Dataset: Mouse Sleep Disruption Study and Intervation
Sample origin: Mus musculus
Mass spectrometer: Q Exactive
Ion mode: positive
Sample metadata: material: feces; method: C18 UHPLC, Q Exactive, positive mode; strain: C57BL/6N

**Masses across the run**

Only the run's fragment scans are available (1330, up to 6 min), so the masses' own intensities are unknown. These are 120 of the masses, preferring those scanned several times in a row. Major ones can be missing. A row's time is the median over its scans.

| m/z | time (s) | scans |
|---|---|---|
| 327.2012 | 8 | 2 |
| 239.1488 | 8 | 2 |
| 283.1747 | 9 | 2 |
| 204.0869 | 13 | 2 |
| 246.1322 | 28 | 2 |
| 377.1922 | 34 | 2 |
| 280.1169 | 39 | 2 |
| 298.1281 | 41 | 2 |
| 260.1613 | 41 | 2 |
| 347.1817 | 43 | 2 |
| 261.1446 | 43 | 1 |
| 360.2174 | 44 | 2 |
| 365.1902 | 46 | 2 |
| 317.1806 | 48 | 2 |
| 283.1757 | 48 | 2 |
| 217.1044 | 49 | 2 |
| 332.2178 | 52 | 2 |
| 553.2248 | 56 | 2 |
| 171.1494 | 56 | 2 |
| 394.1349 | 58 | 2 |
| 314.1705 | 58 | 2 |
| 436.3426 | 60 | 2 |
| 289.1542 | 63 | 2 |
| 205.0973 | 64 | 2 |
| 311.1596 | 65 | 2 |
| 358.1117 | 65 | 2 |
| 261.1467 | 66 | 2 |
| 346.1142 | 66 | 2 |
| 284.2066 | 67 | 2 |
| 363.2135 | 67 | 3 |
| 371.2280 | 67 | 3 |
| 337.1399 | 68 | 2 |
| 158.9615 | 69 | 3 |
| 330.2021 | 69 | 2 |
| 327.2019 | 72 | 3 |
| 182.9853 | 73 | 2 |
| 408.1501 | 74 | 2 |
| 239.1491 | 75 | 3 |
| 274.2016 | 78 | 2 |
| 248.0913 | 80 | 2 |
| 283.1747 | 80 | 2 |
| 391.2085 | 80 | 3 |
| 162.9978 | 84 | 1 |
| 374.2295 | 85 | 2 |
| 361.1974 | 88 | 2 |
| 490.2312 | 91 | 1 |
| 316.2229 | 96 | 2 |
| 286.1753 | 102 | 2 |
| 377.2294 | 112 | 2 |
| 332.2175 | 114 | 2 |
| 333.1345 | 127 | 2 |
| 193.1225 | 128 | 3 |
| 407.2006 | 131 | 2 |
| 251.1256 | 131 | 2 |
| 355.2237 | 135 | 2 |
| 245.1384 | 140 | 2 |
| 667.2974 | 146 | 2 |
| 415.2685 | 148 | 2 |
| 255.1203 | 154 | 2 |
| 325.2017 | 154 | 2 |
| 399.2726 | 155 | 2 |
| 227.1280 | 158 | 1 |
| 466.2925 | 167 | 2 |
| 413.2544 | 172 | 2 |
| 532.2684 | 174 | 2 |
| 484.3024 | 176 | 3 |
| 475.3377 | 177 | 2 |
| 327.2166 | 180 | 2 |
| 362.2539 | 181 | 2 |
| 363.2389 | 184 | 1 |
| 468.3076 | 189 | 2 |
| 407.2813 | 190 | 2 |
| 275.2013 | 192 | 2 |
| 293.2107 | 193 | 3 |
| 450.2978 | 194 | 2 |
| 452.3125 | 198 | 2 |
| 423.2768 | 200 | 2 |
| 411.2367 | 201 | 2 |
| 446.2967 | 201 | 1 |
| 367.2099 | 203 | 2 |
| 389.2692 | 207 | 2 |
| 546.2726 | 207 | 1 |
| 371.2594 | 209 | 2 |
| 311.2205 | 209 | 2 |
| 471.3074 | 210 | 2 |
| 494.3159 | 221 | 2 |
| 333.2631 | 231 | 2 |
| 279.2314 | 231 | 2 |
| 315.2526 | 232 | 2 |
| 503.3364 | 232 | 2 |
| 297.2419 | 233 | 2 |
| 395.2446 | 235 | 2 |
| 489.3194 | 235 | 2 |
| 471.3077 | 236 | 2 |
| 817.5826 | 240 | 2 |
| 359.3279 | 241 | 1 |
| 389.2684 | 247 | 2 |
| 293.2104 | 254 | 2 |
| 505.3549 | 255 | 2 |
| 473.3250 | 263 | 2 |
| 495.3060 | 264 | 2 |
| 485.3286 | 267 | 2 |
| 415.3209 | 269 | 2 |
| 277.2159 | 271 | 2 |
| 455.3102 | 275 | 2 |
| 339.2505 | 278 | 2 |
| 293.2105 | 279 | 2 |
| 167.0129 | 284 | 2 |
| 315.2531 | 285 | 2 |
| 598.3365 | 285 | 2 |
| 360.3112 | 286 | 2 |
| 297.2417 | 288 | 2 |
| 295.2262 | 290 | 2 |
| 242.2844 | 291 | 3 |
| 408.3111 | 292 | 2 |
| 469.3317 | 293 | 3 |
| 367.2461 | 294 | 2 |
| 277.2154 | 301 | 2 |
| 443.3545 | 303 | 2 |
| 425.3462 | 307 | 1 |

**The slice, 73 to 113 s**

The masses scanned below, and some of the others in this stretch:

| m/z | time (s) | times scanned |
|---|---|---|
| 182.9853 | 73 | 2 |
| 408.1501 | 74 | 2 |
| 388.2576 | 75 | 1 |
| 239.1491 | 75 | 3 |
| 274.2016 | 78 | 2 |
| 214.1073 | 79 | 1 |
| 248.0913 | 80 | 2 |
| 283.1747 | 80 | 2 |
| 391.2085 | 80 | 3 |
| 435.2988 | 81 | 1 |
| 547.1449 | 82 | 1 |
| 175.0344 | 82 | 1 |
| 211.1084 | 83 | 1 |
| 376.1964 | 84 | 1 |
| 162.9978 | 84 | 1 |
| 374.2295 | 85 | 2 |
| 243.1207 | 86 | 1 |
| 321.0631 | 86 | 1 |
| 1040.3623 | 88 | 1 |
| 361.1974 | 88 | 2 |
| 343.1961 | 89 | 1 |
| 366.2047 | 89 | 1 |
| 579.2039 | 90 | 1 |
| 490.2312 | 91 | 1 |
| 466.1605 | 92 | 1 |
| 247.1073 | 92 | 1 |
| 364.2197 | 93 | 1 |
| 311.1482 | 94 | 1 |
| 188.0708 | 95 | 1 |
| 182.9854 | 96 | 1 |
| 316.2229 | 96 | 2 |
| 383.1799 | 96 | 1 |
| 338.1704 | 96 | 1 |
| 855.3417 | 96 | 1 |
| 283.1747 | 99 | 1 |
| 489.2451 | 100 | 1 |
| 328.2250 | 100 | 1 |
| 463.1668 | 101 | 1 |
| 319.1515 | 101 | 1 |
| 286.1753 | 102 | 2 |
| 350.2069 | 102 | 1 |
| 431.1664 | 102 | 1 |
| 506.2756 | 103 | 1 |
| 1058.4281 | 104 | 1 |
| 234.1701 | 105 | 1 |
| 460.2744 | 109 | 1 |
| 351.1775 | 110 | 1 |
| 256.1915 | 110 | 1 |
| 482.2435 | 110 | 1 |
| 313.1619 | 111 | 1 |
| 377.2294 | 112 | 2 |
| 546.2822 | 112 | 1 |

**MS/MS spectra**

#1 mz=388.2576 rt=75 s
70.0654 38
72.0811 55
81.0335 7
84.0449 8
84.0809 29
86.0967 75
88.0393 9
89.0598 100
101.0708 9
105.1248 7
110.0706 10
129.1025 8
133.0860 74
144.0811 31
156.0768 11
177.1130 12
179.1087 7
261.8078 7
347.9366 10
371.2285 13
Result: Likely formula C20H35N3O3 ([M+Na]+, ion C20H35N3NaO3+). A better scan would help confirm this. Estimated probability 0.71.
Assigned peaks:
  m/z 70.0654 C4H8N+
  m/z 72.0811 C4H10N+
  m/z 81.0335 C5H5O+
  m/z 84.0449 C4H6NO+
  m/z 84.0809 C5H10N+
  m/z 86.0967 C5H12N+
  m/z 88.0393 C3H6NO2+
  m/z 101.0708 C4H9N2O+
  m/z 110.0706 C5H8N3+
  m/z 129.1025 C6H13N2O+
  m/z 144.0811 C10H10N+
  m/z 156.0768 C6H10N3O2+

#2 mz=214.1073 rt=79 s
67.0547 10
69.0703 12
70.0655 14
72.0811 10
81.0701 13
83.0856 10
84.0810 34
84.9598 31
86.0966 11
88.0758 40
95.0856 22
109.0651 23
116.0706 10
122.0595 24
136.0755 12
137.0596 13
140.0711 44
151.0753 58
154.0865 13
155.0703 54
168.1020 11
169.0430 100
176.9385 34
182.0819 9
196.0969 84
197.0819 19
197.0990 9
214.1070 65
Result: The ion is C10H16NO4+. Estimated probability 1.00.
Assigned peaks:
  m/z 67.0547 C5H7+
  m/z 69.0703 C5H9+
  m/z 70.0655 C4H8N+
  m/z 72.0811 C4H10N+
  m/z 81.0701 C6H9+
  m/z 83.0856 C6H11+
  m/z 84.0810 C5H10N+
  m/z 86.0966 C5H12N+
  m/z 88.0758 C4H10NO+
  m/z 95.0856 C7H11+
  m/z 109.0651 C7H9O+
  m/z 116.0706 C5H10NO2+ (C5H6O2 lost)
  m/z 122.0595 C7H8NO+ (C3H8O3 lost)
  m/z 136.0755 C8H10NO+ (C2H6O3 lost)
  m/z 137.0596 C8H9O2+ (C2H7NO2 lost)
  m/z 140.0711 C7H10NO2+ (C3H6O2 lost)
  m/z 151.0753 C9H11O2+ (CH5NO2 lost)
  m/z 154.0865 C8H12NO2+ (C2H4O2 lost)
  m/z 155.0703 C8H11O3+ (C2H5NO lost)
  m/z 168.1020 C9H14NO2+ (CH2O2 lost)
  m/z 182.0819 C9H12NO3+ (CH4O lost)
  m/z 196.0969 C10H14NO3+ (H2O lost)
  m/z 197.0819 C10H13O4+ (NH3 lost)
  m/z 214.1070 C10H16NO4+ precursor
Candidates for C10H12O4 [M+NH4]+, with the chance of each:
  Cantharidin, CC12C(=O)OC(=O)C1(C)C1CCC2O1 (11%)
  none of these (89%)

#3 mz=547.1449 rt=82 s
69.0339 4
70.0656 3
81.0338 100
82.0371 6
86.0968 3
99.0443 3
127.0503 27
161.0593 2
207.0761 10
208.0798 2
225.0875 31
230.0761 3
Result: Tentatively Cc1cn(C2CC(O)C(COP(=O)(O)OC3CC(n4cc(C)c(=O)[nH]c4=O)OC3CO)O2)c(=O)[nH]c1=O (C20H27N4O12P, [M+H]+). Estimated probability 0.54.
Assigned peaks:
  m/z 81.0338 C5H5O+
  m/z 127.0503 C5H7N2O2+
  m/z 207.0761 C10H11N2O3+
  m/z 225.0875 C10H13N2O4+

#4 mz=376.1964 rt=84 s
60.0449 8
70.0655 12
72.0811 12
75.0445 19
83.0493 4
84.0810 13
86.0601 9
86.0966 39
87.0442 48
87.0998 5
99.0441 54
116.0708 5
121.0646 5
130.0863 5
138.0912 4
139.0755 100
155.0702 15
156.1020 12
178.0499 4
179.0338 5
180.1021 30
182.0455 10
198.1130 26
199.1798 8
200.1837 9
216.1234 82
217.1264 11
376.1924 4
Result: Tentative composition C17H30NO8+. Estimated probability 0.69.
Assigned peaks:
  m/z 60.0449 C2H6NO+
  m/z 70.0655 C4H8N+
  m/z 72.0811 C4H10N+
  m/z 75.0445 C3H7O2+
  m/z 84.0810 C5H10N+
  m/z 86.0601 C4H8NO+
  m/z 86.0966 C5H12N+
  m/z 87.0442 C4H7O2+
  m/z 99.0441 C5H7O2+
  m/z 116.0708 C5H10NO2+
  m/z 121.0646 C8H9O+
  m/z 130.0863 C6H12NO2+
  m/z 138.0912 C8H12NO+
  m/z 139.0755 C8H11O2+
  m/z 155.0702 C8H11O3+
  m/z 156.1020 C8H14NO2+
  m/z 179.0338 C9H7O4+
  m/z 180.1021 C10H14NO2+
  m/z 182.0455 C8H8NO4+
  m/z 198.1130 C10H16NO3+
  m/z 216.1234 C10H18NO4+

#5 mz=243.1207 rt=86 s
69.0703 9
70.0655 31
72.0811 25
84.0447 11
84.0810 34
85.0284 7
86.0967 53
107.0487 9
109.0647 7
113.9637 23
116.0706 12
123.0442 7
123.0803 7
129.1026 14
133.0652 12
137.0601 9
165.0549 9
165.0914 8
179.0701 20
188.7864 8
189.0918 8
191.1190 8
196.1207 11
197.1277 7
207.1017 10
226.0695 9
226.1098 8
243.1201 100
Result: Fragments with one fitting formula: 86.0967 C5H12N+, 85.0284 C4H5O2+, 84.0810 C5H10N+, 84.0447 C4H6NO+, 72.0811 C4H10N+, 70.0655 C4H8N+, 69.0703 C5H9+.

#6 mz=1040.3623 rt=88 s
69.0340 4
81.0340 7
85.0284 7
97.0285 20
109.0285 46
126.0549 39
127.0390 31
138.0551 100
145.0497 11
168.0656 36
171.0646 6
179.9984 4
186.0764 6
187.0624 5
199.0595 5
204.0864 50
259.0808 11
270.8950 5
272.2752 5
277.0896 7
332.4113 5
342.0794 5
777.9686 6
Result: Fragments with one fitting formula: 138.0551 C7H8NO2+, 109.0285 C6H5O2+, 97.0285 C5H5O2+, 85.0284 C4H5O2+, 81.0340 C5H5O+.

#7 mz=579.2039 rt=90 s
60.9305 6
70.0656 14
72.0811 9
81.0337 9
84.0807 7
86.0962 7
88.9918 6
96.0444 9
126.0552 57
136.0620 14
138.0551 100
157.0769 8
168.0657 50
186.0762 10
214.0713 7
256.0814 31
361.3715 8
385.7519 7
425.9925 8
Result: Fragments with one fitting formula: 168.0657 C8H10NO3+, 138.0551 C7H8NO2+, 136.0620 C5H6N5+, 126.0552 C6H8NO2+, 86.0962 C5H12N+, 84.0807 C5H10N+, 81.0337 C5H5O+, 72.0811 C4H10N+, 70.0656 C4H8N+.

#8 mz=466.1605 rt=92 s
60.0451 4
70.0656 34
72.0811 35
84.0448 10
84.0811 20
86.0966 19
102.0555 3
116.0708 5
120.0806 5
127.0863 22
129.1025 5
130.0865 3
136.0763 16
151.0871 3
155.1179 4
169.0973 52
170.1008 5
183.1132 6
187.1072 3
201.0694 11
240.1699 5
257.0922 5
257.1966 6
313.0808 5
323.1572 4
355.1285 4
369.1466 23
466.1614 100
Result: Fragments with one fitting formula: 151.0871 C8H11N2O+, 136.0763 C8H10NO+, 130.0865 C6H12NO2+, 129.1025 C6H13N2O+, 120.0806 C8H10N+, 116.0708 C5H10NO2+, 102.0555 C4H8NO2+, 86.0966 C5H12N+, 84.0811 C5H10N+, 84.0448 C4H6NO+, 72.0811 C4H10N+, 70.0656 C4H8N+, 60.0451 C2H6NO+. Candidate ion formulas, none certain: C24H24N3O7+, score 0.34.

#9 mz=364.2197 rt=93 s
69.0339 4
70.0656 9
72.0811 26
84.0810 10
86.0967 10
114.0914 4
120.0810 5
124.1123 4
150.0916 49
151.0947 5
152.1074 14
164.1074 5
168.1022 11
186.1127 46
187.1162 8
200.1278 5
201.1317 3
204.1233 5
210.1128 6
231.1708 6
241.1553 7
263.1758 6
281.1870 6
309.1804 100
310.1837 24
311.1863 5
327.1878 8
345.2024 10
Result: Fragments with one fitting formula: 164.1074 C10H14NO+, 152.1074 C9H14NO+, 150.0916 C9H12NO+, 120.0810 C8H10N+, 86.0967 C5H12N+, 84.0810 C5H10N+, 72.0811 C4H10N+, 70.0656 C4H8N+.

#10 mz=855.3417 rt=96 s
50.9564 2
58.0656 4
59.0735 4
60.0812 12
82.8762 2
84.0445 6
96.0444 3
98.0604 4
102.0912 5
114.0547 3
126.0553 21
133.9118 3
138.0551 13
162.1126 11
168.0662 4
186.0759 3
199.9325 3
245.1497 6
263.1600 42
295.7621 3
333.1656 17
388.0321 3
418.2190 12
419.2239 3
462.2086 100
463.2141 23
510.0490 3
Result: Fragments with one fitting formula: 162.1126 C7H16NO3+, 138.0551 C7H8NO2+, 126.0553 C6H8NO2+, 84.0445 C4H6NO+, 60.0812 C3H10N+.

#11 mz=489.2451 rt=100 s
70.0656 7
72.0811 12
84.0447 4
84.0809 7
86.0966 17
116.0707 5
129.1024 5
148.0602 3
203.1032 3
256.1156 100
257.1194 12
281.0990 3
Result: Fragments with one fitting formula: 86.0966 C5H12N+, 84.0809 C5H10N+, 72.0811 C4H10N+, 70.0656 C4H8N+. Candidate ion formulas, none certain: C22H37N2O10+, score 0.20.

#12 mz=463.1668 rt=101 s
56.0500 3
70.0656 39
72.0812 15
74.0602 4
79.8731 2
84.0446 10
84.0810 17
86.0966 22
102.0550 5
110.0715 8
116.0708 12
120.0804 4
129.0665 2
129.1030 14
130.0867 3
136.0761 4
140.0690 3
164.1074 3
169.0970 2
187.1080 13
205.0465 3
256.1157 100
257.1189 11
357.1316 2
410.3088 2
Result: Fragments with one fitting formula: 129.1030 C6H13N2O+, 116.0708 C5H10NO2+, 86.0966 C5H12N+, 84.0810 C5H10N+, 84.0446 C4H6NO+, 72.0812 C4H10N+, 70.0656 C4H8N+. Candidate ion formulas, none certain: C17H27N4O11+, score 0.42.

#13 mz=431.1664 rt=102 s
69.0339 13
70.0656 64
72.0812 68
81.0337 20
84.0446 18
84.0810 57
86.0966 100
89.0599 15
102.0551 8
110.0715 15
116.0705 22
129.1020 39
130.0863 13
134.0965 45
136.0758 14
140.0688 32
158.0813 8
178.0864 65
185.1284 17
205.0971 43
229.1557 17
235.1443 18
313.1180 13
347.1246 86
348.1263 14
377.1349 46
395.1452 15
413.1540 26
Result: Mass differences fit 2 H2O to 395.1452, 3 H2O to 377.1349. Candidate ion formulas, none certain: C18H27N2O10+, score 0.81. Top candidate: [M+H]+ of C18H26N2O10. Assuming C18H27N2O10+: assigned product ions: 413.1540 C18H25N2O9+, 395.1452 C18H23N2O8+, 377.1349 C18H21N2O7+, 347.1246 C17H19N2O6+, 313.1180 C17H17N2O4+, 235.1443 C13H19N2O2+, 229.1557 C11H21N2O3+, 205.0971 C11H13N2O2+, 185.1284 C9H17N2O2+, 178.0864 C10H12NO2+, 158.0813 C7H12NO3+, 136.0758 C8H10NO+, 134.0965 C9H12N+, 130.0863 C6H12NO2+, 129.1020 C6H13N2O+, 116.0705 C5H10NO2+, 102.0551 C4H8NO2+, 89.0599 C4H9O2+, 86.0966 C5H12N+, 84.0810 C5H10N+, 84.0446 C4H6NO+, 81.0337 C5H5O+, 72.0812 C4H10N+, 70.0656 C4H8N+, 69.0339 C4H5O+.

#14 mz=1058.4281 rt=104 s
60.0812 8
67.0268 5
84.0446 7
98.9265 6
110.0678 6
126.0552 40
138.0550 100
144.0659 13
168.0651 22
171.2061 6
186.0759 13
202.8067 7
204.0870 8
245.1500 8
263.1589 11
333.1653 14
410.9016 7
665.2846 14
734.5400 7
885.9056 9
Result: Tentatively CC(=O)NC1C(OC2C(COC3OC(C)C(O)C(O)C3O)OC(O)C(NC(C)=O)C2OC2OC(C)C(O)C(O)C2O)OC(CO)C(O)C1OC1OC(COC2OC(CO)C(O)C(O)C2O)C(O)C(O)C1O or a related isomer (C40H68N2O29, [M+NH4]+). Estimated probability 0.50.
Assigned peaks:
  m/z 60.0812 C3H10N+
  m/z 84.0446 C4H6NO+
  m/z 126.0552 C6H8NO2+
  m/z 138.0550 C7H8NO2+
  m/z 144.0659 C6H10NO3+
  m/z 168.0651 C8H10NO3+
  m/z 186.0759 C8H12NO4+
  m/z 204.0870 C8H14NO5+
  m/z 245.1500 C11H21N2O4+
  m/z 665.2846 C26H49O19+

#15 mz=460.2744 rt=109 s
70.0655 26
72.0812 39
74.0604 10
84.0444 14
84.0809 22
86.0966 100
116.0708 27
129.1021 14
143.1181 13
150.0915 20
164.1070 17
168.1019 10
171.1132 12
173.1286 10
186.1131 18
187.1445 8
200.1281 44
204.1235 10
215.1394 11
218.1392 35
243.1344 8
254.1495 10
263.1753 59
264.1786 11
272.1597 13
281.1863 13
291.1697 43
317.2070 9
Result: Likely formula C20H37N5O7 ([M+H]+, ion C20H38N5O7+). A better scan would help confirm this. Estimated probability 0.85.
Assigned peaks:
  m/z 70.0655 C4H8N+
  m/z 72.0812 C4H10N+
  m/z 74.0604 C3H8NO+
  m/z 84.0444 C4H6NO+
  m/z 84.0809 C5H10N+
  m/z 86.0966 C5H12N+
  m/z 116.0708 C5H10NO2+
  m/z 129.1021 C6H13N2O+
  m/z 143.1181 C7H15N2O+
  m/z 150.0915 C9H12NO+
  m/z 164.1070 C10H14NO+
  m/z 168.1019 C9H14NO2+
  m/z 171.1132 C8H15N2O2+
  m/z 173.1286 C8H17N2O2+
  m/z 186.1131 C9H16NO3+
  m/z 187.1445 C9H19N2O2+
  m/z 200.1281 C10H18NO3+
  m/z 215.1394 C10H19N2O3+
  m/z 243.1344 C11H19N2O4+
  m/z 254.1495 C12H20N3O3+
  m/z 263.1753 C15H23N2O2+
  m/z 272.1597 C12H22N3O4+
  m/z 281.1863 C15H25N2O3+
  m/z 317.2070 C15H29N2O5+

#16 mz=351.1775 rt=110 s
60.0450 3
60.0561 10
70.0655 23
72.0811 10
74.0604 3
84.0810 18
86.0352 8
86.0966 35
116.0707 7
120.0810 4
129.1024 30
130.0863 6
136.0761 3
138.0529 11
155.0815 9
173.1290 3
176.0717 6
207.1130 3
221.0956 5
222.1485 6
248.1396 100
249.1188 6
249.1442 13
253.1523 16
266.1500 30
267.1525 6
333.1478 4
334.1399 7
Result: Tentative composition C14H28N3O5S+. What was isolated is the M+1 isotope of that ion. Estimated probability 0.69.

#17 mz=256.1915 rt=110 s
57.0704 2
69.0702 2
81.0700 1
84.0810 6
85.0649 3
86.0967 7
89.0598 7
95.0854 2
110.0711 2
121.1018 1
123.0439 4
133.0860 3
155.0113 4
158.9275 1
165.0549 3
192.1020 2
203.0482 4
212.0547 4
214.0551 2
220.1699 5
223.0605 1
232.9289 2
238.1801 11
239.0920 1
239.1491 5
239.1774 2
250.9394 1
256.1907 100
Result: Likely formula C14H25NO3 ([M+H]+, ion C14H26NO3+). Estimated probability 0.78.
Assigned peaks:
  m/z 57.0704 C4H9+
  m/z 69.0702 C5H9+
  m/z 81.0700 C6H9+
  m/z 84.0810 C5H10N+
  m/z 85.0649 C5H9O+
  m/z 86.0967 C5H12N+
  m/z 95.0854 C7H11+
  m/z 123.0439 C7H7O2+
  m/z 220.1699 C14H22NO+ (2 H2O lost)
  m/z 238.1801 C14H24NO2+ (H2O lost)
  m/z 256.1907 C14H26NO3+ precursor

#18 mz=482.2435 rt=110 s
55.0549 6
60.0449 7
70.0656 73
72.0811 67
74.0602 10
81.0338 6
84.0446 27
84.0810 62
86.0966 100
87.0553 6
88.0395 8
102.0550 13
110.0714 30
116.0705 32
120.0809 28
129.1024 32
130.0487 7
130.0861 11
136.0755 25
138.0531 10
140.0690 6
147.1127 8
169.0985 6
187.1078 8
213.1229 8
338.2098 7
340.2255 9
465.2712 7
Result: Fragments with one fitting formula: 147.1127 C6H15N2O2+, 129.1024 C6H13N2O+, 120.0809 C8H10N+, 116.0705 C5H10NO2+, 110.0714 C5H8N3+, 102.0550 C4H8NO2+, 88.0395 C3H6NO2+, 87.0553 C3H7N2O+, 86.0966 C5H12N+, 84.0810 C5H10N+, 84.0446 C4H6NO+, 81.0338 C5H5O+, 74.0602 C3H8NO+, 72.0811 C4H10N+, 70.0656 C4H8N+, 60.0449 C2H6NO+, 55.0549 C4H7+. Candidate ion formulas, none certain: C22H36N5O5S+, score 0.12.

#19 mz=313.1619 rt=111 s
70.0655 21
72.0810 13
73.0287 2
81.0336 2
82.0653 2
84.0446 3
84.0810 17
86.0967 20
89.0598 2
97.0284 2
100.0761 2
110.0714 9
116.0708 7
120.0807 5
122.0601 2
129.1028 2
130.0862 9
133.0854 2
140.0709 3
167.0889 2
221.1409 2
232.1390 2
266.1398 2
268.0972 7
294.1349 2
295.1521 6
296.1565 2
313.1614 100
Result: Mass differences fit H2O to 295.1521. Candidate ion formulas, none certain: C12H21N6O4+, score 0.83. Top candidate: [M+H]+ of C12H20N6O4. Assuming C12H21N6O4+: assigned ions: 295.1521 C12H19N6O3+, 221.1409 C11H17N4O+, 140.0709 C7H10NO2+, 133.0854 C6H13O3+, 130.0862 C6H12NO2+, 129.1028 C6H13N2O+, 122.0601 C7H8NO+, 120.0807 C8H10N+, 116.0708 C5H10NO2+, 110.0714 C5H8N3+, 100.0761 C5H10NO+, 97.0284 C5H5O2+, 89.0598 C4H9O2+, 86.0967 C5H12N+, 84.0810 C5H10N+, 84.0446 C4H6NO+, 82.0653 C5H8N+, 81.0336 C5H5O+, 73.0287 C3H5O2+, 72.0810 C4H10N+, 70.0655 C4H8N+.

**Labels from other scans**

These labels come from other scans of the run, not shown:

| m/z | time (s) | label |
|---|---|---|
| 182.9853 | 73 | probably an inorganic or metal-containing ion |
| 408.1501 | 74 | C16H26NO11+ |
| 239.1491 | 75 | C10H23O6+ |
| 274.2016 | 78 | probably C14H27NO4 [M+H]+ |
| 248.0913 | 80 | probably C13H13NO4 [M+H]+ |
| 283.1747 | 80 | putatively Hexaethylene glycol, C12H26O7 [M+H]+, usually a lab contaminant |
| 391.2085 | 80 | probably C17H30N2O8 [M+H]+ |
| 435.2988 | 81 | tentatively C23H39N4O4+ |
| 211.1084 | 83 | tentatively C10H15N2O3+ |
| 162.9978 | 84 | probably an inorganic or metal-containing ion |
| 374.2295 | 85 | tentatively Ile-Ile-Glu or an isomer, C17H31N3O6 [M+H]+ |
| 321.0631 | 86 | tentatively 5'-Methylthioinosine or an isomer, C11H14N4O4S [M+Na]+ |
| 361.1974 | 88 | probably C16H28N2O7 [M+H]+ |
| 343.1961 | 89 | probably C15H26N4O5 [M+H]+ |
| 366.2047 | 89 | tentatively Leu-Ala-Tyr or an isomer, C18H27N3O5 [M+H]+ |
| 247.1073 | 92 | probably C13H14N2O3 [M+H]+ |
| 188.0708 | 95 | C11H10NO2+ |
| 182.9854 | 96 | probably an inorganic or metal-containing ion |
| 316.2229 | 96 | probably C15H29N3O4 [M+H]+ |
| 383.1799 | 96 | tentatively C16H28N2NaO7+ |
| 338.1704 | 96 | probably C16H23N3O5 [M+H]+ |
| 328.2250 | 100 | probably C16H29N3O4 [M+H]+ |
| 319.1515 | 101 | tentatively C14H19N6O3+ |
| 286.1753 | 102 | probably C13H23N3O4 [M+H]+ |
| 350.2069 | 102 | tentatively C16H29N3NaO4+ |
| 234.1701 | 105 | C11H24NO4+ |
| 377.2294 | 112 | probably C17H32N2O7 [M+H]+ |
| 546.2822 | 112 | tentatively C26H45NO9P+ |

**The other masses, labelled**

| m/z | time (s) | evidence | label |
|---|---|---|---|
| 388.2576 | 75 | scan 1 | probably C20H35N3O3 [M+Na]+ |
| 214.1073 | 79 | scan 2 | C10H16NO4+ |
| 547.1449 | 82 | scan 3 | tentatively Cc1cn(C2CC(O)C(COP(=O)(O)OC3CC(n4cc(C)c(=O)[nH]c4=O)OC3CO)O2)c(=O)[nH]c1=O, C20H27N4O12P [M+H]+ |
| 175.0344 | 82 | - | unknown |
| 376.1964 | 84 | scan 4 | tentatively C17H30NO8+ |
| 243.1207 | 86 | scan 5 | unknown |
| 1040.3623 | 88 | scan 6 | unknown |
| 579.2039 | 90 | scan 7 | unknown |
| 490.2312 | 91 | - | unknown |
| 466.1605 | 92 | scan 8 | unknown |
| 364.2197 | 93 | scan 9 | unknown |
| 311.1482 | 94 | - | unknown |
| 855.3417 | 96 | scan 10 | unknown |
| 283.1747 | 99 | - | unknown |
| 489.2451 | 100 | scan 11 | unknown |
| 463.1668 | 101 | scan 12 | unknown |
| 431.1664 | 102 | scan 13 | unknown |
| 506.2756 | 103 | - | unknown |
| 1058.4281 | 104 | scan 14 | tentatively CC(=O)NC1C(OC2C(COC3OC(C)C(O)C(O)C3O)OC(O)C(NC(C)=O)C2OC2OC(C)C(O)C(O)C2O)OC(CO)C(O)C1OC1OC(COC2OC(CO)C(O)C(O)C2O)C(O)C(O)C1O or an isomer, C40H68N2O29 [M+NH4]+ |
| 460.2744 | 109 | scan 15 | probably C20H37N5O7 [M+H]+ |
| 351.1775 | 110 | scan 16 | perhaps an isotope peak of C14H28N3O5S+ |
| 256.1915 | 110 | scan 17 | probably C14H25NO3 [M+H]+ |
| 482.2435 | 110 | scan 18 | unknown |
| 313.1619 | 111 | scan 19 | unknown |